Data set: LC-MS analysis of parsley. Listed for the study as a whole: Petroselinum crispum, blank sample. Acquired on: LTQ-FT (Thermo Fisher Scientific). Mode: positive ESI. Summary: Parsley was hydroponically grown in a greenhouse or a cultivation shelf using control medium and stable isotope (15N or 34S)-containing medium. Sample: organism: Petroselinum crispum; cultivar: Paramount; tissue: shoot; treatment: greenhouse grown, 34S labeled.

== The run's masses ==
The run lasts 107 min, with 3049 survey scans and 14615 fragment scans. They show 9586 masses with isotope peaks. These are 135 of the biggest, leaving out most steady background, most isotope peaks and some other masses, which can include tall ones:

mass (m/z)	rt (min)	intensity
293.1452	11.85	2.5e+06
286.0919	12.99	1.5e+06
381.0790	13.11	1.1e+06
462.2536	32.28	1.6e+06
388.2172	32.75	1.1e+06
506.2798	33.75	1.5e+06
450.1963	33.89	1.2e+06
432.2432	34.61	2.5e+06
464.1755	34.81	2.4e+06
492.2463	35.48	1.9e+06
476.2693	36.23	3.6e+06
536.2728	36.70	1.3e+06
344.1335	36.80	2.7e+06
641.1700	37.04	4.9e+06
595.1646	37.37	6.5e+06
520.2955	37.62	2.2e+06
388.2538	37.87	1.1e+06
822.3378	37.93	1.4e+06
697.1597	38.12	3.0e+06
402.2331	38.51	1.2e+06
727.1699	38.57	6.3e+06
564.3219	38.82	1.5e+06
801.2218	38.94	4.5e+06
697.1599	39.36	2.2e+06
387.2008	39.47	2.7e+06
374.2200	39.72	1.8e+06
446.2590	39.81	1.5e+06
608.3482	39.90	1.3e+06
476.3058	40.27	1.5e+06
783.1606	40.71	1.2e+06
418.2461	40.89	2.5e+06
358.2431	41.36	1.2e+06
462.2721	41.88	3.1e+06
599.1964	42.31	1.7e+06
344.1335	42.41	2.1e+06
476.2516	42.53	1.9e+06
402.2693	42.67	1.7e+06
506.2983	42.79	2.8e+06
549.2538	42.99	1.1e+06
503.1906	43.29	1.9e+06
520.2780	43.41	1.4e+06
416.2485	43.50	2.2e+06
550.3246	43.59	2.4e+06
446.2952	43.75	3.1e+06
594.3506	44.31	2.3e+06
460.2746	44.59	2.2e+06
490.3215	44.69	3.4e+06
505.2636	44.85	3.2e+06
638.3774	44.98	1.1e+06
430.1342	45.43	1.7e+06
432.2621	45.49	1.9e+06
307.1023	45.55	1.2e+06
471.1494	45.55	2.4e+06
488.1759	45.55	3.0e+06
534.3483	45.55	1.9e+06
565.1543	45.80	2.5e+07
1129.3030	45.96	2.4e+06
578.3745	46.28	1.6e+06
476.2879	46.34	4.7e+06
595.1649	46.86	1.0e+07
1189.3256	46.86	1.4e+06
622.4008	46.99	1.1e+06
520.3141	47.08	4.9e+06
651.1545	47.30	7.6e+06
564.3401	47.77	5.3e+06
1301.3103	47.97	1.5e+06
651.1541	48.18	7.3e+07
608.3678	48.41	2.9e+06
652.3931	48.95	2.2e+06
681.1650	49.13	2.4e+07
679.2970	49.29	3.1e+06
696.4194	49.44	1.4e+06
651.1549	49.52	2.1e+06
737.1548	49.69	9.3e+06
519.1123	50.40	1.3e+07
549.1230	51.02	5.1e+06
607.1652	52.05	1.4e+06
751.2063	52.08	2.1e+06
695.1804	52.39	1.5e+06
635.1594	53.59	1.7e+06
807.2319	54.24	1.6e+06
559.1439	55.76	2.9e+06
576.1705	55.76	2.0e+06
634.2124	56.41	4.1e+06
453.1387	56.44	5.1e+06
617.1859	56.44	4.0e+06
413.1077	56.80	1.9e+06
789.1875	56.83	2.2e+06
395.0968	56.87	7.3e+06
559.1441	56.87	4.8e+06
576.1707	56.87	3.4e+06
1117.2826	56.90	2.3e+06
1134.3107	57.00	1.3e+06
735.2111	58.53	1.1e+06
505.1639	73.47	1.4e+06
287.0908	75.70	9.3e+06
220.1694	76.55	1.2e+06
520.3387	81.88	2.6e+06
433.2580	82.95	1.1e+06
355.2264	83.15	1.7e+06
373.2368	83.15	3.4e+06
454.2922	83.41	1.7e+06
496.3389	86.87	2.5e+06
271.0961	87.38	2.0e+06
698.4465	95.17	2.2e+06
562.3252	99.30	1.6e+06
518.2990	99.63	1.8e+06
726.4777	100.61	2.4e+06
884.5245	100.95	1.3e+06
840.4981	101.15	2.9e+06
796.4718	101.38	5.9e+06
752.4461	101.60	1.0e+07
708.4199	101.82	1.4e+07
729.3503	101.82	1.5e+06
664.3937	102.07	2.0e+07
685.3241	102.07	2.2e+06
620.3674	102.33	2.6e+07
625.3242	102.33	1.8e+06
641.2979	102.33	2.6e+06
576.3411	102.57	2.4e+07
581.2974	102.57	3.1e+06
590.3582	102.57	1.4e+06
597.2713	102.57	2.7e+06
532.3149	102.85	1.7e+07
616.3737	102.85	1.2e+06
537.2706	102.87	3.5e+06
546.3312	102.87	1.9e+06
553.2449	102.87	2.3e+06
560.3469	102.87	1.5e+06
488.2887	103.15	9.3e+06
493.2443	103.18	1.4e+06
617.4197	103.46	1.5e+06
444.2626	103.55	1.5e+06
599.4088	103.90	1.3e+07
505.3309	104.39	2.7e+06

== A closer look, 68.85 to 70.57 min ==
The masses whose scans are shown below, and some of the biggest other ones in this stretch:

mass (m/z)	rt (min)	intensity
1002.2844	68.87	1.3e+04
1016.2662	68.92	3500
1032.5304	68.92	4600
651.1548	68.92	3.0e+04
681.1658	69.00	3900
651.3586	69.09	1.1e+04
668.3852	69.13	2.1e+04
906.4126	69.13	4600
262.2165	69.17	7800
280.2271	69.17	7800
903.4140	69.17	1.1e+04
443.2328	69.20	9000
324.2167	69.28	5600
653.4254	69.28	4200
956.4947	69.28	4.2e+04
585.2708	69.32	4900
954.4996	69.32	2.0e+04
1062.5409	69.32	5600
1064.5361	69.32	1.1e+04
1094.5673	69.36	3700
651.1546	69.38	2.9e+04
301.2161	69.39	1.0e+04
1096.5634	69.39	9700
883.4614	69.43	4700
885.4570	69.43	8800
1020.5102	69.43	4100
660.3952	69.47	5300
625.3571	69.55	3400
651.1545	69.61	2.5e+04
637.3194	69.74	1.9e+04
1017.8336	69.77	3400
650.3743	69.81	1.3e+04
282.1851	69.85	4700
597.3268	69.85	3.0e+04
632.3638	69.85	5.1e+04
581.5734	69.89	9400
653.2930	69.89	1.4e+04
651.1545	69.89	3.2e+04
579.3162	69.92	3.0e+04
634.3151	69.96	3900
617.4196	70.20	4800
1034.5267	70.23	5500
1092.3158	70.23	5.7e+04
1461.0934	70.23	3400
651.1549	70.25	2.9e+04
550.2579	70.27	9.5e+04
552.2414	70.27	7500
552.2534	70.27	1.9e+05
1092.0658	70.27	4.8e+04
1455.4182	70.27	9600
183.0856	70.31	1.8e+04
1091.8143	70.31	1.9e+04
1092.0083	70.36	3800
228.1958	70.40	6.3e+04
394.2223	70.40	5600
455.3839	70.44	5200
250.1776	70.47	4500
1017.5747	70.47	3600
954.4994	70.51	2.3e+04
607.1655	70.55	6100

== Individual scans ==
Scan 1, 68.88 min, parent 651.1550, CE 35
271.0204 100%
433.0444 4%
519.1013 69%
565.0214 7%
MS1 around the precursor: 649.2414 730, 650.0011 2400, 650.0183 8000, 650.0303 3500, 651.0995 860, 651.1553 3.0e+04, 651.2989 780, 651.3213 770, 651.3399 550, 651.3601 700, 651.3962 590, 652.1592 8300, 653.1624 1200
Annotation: Ion formula C29H31O17+; adduct and structure open. This scan alone may not settle the call. Much of the strong signal is not assigned to this ion.

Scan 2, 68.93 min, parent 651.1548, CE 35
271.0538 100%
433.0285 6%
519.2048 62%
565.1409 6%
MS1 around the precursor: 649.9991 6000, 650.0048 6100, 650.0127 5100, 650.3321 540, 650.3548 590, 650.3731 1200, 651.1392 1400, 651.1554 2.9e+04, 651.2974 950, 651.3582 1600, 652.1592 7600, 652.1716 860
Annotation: Ion formula C29H31O17+; adduct and structure open. This scan alone may not settle the call. (p = 0.98)

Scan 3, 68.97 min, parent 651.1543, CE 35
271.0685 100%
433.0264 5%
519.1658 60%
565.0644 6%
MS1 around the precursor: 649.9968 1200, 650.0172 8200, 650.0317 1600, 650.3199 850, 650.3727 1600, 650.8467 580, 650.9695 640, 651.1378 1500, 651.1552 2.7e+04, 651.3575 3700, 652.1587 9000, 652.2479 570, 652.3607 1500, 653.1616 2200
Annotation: Ion formula C29H31O17+; adduct and structure open. This scan alone may not settle the call.

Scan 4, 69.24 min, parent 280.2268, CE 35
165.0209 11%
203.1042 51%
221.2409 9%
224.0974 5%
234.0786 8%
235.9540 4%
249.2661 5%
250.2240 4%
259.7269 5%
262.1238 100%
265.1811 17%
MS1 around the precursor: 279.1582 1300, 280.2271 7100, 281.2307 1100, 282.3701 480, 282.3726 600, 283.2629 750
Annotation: Best ion formula, uncertain: C17H30NO2+. Much of the strong signal is not assigned to this ion.

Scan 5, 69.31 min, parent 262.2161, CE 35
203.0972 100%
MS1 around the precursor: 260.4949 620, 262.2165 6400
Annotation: Best ion formula, uncertain: C17H28NO+. Another ion of the same compound would help confirm this. Much of the strong signal is not assigned to this ion.

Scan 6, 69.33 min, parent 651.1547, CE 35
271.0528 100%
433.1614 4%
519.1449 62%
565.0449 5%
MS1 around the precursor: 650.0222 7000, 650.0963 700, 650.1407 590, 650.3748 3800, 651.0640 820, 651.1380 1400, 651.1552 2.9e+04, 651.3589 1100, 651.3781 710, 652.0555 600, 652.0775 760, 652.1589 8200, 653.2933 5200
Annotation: Ion formula C29H31O17+; adduct and structure open. This scan alone may not settle the call.

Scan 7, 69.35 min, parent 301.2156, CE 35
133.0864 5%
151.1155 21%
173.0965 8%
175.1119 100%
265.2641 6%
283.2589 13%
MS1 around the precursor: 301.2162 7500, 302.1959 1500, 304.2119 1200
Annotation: Best ion formula, uncertain: C20H29O2+. (p = 0.69).
Peak formulas, by exact mass: 175.1119 = C12H15O+; 173.0965 = C12H13O+

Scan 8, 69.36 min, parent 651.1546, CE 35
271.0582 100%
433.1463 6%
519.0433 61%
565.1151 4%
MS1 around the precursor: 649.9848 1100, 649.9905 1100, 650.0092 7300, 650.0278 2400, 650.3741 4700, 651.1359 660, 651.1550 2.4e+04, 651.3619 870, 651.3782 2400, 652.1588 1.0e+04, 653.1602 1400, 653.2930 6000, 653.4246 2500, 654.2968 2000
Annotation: Ion formula C29H31O17+; adduct and structure open. This scan alone may not settle the call.

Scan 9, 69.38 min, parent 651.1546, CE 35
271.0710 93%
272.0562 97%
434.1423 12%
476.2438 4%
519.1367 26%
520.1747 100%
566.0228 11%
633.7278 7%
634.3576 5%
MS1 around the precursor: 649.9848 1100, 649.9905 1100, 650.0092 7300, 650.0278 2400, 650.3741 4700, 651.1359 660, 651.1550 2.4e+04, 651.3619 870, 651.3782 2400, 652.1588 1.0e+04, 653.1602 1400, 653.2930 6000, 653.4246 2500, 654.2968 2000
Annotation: Ion formula C29H31O17+; adduct and structure open. This scan alone may not settle the call. Much of the strong signal is not assigned to this ion.

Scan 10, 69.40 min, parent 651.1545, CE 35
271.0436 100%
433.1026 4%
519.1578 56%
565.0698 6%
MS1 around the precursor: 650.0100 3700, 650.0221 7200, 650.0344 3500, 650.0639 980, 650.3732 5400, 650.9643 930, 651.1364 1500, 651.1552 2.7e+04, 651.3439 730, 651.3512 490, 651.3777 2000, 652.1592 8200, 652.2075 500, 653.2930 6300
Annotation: Ion formula C29H31O17+; adduct and structure open. This scan alone may not settle the call.

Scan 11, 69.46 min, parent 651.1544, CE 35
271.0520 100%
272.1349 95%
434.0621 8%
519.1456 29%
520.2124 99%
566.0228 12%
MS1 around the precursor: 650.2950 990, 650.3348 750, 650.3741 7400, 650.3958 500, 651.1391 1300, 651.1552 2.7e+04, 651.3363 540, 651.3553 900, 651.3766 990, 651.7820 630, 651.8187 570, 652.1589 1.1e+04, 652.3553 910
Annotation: Ion formula C29H31O17+; adduct and structure open. This scan alone may not settle the call. Much of the strong signal is not assigned to this ion.

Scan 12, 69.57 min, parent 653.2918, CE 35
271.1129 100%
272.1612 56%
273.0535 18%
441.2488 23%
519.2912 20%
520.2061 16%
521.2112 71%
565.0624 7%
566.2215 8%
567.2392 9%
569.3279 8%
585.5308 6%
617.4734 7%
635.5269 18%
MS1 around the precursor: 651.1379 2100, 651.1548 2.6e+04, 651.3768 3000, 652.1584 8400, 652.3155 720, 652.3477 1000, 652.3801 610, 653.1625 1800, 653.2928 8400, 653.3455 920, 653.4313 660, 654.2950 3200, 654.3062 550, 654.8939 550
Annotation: Ranked ion formulas (unconfirmed): C31H45N2O13+, score 0.30. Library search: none.

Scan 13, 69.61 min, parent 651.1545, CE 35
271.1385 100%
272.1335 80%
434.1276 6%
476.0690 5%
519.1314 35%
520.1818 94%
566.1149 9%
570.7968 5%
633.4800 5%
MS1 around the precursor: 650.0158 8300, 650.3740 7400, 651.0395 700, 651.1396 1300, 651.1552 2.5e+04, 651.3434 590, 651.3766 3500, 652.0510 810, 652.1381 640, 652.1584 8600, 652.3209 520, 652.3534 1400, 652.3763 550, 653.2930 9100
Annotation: Ion formula C29H31O17+; adduct and structure open. This scan alone may not settle the call. Much of the strong signal is not assigned to this ion.

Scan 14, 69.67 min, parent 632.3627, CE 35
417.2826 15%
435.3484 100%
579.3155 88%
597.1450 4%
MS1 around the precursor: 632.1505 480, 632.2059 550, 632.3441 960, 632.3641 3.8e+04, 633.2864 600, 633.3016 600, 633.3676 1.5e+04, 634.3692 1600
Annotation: No formula scored well. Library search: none.

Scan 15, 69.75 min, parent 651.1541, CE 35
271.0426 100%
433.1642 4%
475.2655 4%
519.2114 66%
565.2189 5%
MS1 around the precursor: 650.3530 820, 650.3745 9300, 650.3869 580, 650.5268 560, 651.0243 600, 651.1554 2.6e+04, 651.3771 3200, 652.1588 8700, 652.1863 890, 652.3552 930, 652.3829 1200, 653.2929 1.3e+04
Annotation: Ion formula C29H31O17+; adduct and structure open. This scan alone may not settle the call.

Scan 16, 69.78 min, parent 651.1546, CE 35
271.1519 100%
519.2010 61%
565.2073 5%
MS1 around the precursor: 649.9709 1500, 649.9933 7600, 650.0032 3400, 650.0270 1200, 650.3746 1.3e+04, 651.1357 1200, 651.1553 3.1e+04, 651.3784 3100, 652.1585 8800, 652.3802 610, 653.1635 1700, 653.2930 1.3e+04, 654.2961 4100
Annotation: Ion formula C29H31O17+; adduct and structure open. This scan alone may not settle the call.

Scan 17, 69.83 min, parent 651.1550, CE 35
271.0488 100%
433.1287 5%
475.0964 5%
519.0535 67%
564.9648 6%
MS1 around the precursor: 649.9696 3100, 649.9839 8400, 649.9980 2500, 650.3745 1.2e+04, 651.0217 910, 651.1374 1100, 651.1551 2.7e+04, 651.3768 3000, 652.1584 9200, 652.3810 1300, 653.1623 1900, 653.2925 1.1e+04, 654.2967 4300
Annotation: Ion formula C29H31O17+; adduct and structure open. This scan alone may not settle the call. Much of the strong signal is not assigned to this ion.

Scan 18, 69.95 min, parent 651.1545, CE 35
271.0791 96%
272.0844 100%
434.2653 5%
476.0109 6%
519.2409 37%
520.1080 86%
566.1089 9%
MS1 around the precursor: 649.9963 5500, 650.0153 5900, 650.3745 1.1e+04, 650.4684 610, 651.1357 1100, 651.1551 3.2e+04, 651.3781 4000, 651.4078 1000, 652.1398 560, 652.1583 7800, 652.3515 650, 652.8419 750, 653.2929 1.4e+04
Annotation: Ion formula C29H31O17+; adduct and structure open. This scan alone may not settle the call. (p = 0.98).
Peak formulas, by exact mass: 520.1080 = C20H24O16+•; 272.0844 = C19H12O2+•

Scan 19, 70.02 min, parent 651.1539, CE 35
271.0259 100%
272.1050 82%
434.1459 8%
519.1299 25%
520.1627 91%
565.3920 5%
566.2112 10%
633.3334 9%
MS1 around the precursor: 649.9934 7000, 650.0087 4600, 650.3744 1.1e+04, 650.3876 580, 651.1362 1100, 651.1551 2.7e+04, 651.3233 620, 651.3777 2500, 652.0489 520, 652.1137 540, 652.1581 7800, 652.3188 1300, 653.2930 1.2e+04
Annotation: Ion formula C29H31O17+; adduct and structure open. This scan alone may not settle the call.

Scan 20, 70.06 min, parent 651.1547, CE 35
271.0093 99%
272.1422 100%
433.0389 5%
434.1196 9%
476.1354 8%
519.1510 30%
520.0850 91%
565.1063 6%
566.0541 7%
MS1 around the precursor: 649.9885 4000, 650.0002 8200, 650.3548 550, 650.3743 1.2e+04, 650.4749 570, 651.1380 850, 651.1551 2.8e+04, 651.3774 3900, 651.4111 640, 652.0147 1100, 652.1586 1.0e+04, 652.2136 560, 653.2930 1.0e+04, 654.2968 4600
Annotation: Ion formula C29H31O17+; adduct and structure open. This scan alone may not settle the call. (p = 0.98).
Peak formulas, by exact mass: 520.0850 = C23H20O14+•; 519.1510 = C25H27O12+; 433.0389 = C19H13O12+; 271.0093 = C10H7O9+

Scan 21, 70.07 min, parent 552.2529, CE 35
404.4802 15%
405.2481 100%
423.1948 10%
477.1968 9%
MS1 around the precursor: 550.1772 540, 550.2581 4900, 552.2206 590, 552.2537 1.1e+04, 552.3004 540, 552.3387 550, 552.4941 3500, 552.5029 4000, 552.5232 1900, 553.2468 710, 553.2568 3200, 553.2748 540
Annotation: Ranked ion formulas (unconfirmed): C30H38N3O5S+, score 0.12. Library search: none. The spectrum may be mixed.

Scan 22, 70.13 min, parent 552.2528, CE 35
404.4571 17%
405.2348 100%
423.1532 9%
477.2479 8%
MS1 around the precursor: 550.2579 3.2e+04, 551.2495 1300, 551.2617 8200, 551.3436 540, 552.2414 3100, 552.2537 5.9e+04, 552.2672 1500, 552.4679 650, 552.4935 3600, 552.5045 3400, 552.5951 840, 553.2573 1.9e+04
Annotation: Ranked ion formulas (unconfirmed): C30H38N3O5S+, score 0.14. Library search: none.

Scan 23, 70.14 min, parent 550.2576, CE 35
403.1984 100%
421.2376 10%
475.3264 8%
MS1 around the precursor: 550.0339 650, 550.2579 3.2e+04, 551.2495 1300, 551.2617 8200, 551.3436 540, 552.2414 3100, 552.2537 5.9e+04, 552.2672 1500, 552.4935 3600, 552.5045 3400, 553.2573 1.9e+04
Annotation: Ranked ion formulas (unconfirmed): C28H41NO8P+, score 0.13. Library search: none.

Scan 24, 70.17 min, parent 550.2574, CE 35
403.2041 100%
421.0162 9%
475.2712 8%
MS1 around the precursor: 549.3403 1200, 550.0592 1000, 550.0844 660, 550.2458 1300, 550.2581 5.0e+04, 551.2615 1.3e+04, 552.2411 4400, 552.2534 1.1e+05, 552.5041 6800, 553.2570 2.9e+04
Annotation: Ranked ion formulas (unconfirmed): C27H40N3O7S+, score 0.12. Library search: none.

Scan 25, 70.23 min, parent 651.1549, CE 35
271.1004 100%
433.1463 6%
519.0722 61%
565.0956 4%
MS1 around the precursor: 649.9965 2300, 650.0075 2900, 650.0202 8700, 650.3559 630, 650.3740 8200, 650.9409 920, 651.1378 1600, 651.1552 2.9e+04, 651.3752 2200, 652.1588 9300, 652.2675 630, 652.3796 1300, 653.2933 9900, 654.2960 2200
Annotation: Ion formula C29H31O17+; adduct and structure open. This scan alone may not settle the call.

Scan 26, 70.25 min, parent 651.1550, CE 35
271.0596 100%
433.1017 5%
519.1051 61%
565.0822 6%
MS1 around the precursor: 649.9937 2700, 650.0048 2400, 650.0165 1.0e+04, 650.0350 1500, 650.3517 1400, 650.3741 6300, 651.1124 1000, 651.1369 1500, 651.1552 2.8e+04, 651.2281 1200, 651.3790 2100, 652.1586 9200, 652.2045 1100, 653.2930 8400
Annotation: C29H31O17+; most likely C29H30O17 as [M+H]+. No structure assigned. (p = 0.72).
Peak formulas, by exact mass: 565.0822 = C24H21O16+ loss of C5H10O; 271.0596 = C15H11O5+

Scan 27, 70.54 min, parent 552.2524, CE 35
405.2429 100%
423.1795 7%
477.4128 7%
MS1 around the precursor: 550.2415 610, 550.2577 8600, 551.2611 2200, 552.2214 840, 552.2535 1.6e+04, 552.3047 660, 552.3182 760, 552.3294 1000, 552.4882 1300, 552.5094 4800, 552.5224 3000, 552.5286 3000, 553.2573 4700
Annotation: Ranked ion formulas (unconfirmed): C30H38N3O5S+, score 0.11. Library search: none.

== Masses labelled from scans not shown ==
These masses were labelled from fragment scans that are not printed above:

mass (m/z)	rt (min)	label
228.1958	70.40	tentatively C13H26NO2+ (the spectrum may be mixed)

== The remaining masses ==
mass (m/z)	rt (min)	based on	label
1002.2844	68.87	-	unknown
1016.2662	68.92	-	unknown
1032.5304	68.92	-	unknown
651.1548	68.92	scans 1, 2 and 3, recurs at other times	probably C29H31O17+ (the spectrum may be mixed) (perhaps background, or a peak's tail)
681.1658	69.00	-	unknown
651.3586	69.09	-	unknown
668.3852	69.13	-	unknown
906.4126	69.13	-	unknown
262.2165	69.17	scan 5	tentatively C17H28NO+ (the spectrum may be mixed)
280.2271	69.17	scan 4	tentatively C17H30NO2+ (the spectrum may be mixed)
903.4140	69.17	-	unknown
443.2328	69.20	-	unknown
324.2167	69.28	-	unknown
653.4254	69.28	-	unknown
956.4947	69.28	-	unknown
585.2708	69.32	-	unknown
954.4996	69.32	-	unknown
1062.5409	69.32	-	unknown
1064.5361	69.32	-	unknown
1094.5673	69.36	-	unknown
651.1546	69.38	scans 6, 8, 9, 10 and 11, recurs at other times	probably C29H31O17+ (perhaps background, or a peak's tail)
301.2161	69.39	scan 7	tentatively C20H29O2+
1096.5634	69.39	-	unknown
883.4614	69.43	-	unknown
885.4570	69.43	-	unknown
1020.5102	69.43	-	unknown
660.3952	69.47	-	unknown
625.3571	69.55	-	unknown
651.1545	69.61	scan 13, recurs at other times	probably C29H31O17+ (the spectrum may be mixed) (perhaps background, or a peak's tail)
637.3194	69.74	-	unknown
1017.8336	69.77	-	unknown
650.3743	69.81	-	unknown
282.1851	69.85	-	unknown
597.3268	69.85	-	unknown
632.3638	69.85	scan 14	unknown
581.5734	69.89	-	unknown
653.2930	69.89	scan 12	unknown
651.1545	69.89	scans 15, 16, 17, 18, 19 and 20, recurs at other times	probably C29H31O17+ (perhaps background, or a peak's tail)
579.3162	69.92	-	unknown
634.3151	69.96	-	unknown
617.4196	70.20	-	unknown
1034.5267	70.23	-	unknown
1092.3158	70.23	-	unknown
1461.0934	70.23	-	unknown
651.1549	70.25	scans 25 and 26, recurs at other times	probably C29H30O17 [M+H]+ (perhaps background, or a peak's tail)
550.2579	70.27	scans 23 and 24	unknown
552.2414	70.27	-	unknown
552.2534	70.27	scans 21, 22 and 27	unknown
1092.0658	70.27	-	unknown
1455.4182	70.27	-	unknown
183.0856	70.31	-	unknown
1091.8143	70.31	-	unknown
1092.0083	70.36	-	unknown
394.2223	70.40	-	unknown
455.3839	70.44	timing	probably [2M+H]+ of the molecule that gives 228.1958 (tentatively C13H25NO2)
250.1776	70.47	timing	probably [M+Na]+ of the molecule that gives 228.1958 (tentatively C13H25NO2)
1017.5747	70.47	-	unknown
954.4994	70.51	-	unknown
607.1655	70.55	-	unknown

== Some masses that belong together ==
- At 70.40 min, 3 masses probably come from one molecule, C13H25NO2: 228.1958 [M+H]+, 250.1776 [M+Na]+ and 455.3839 [2M+H]+.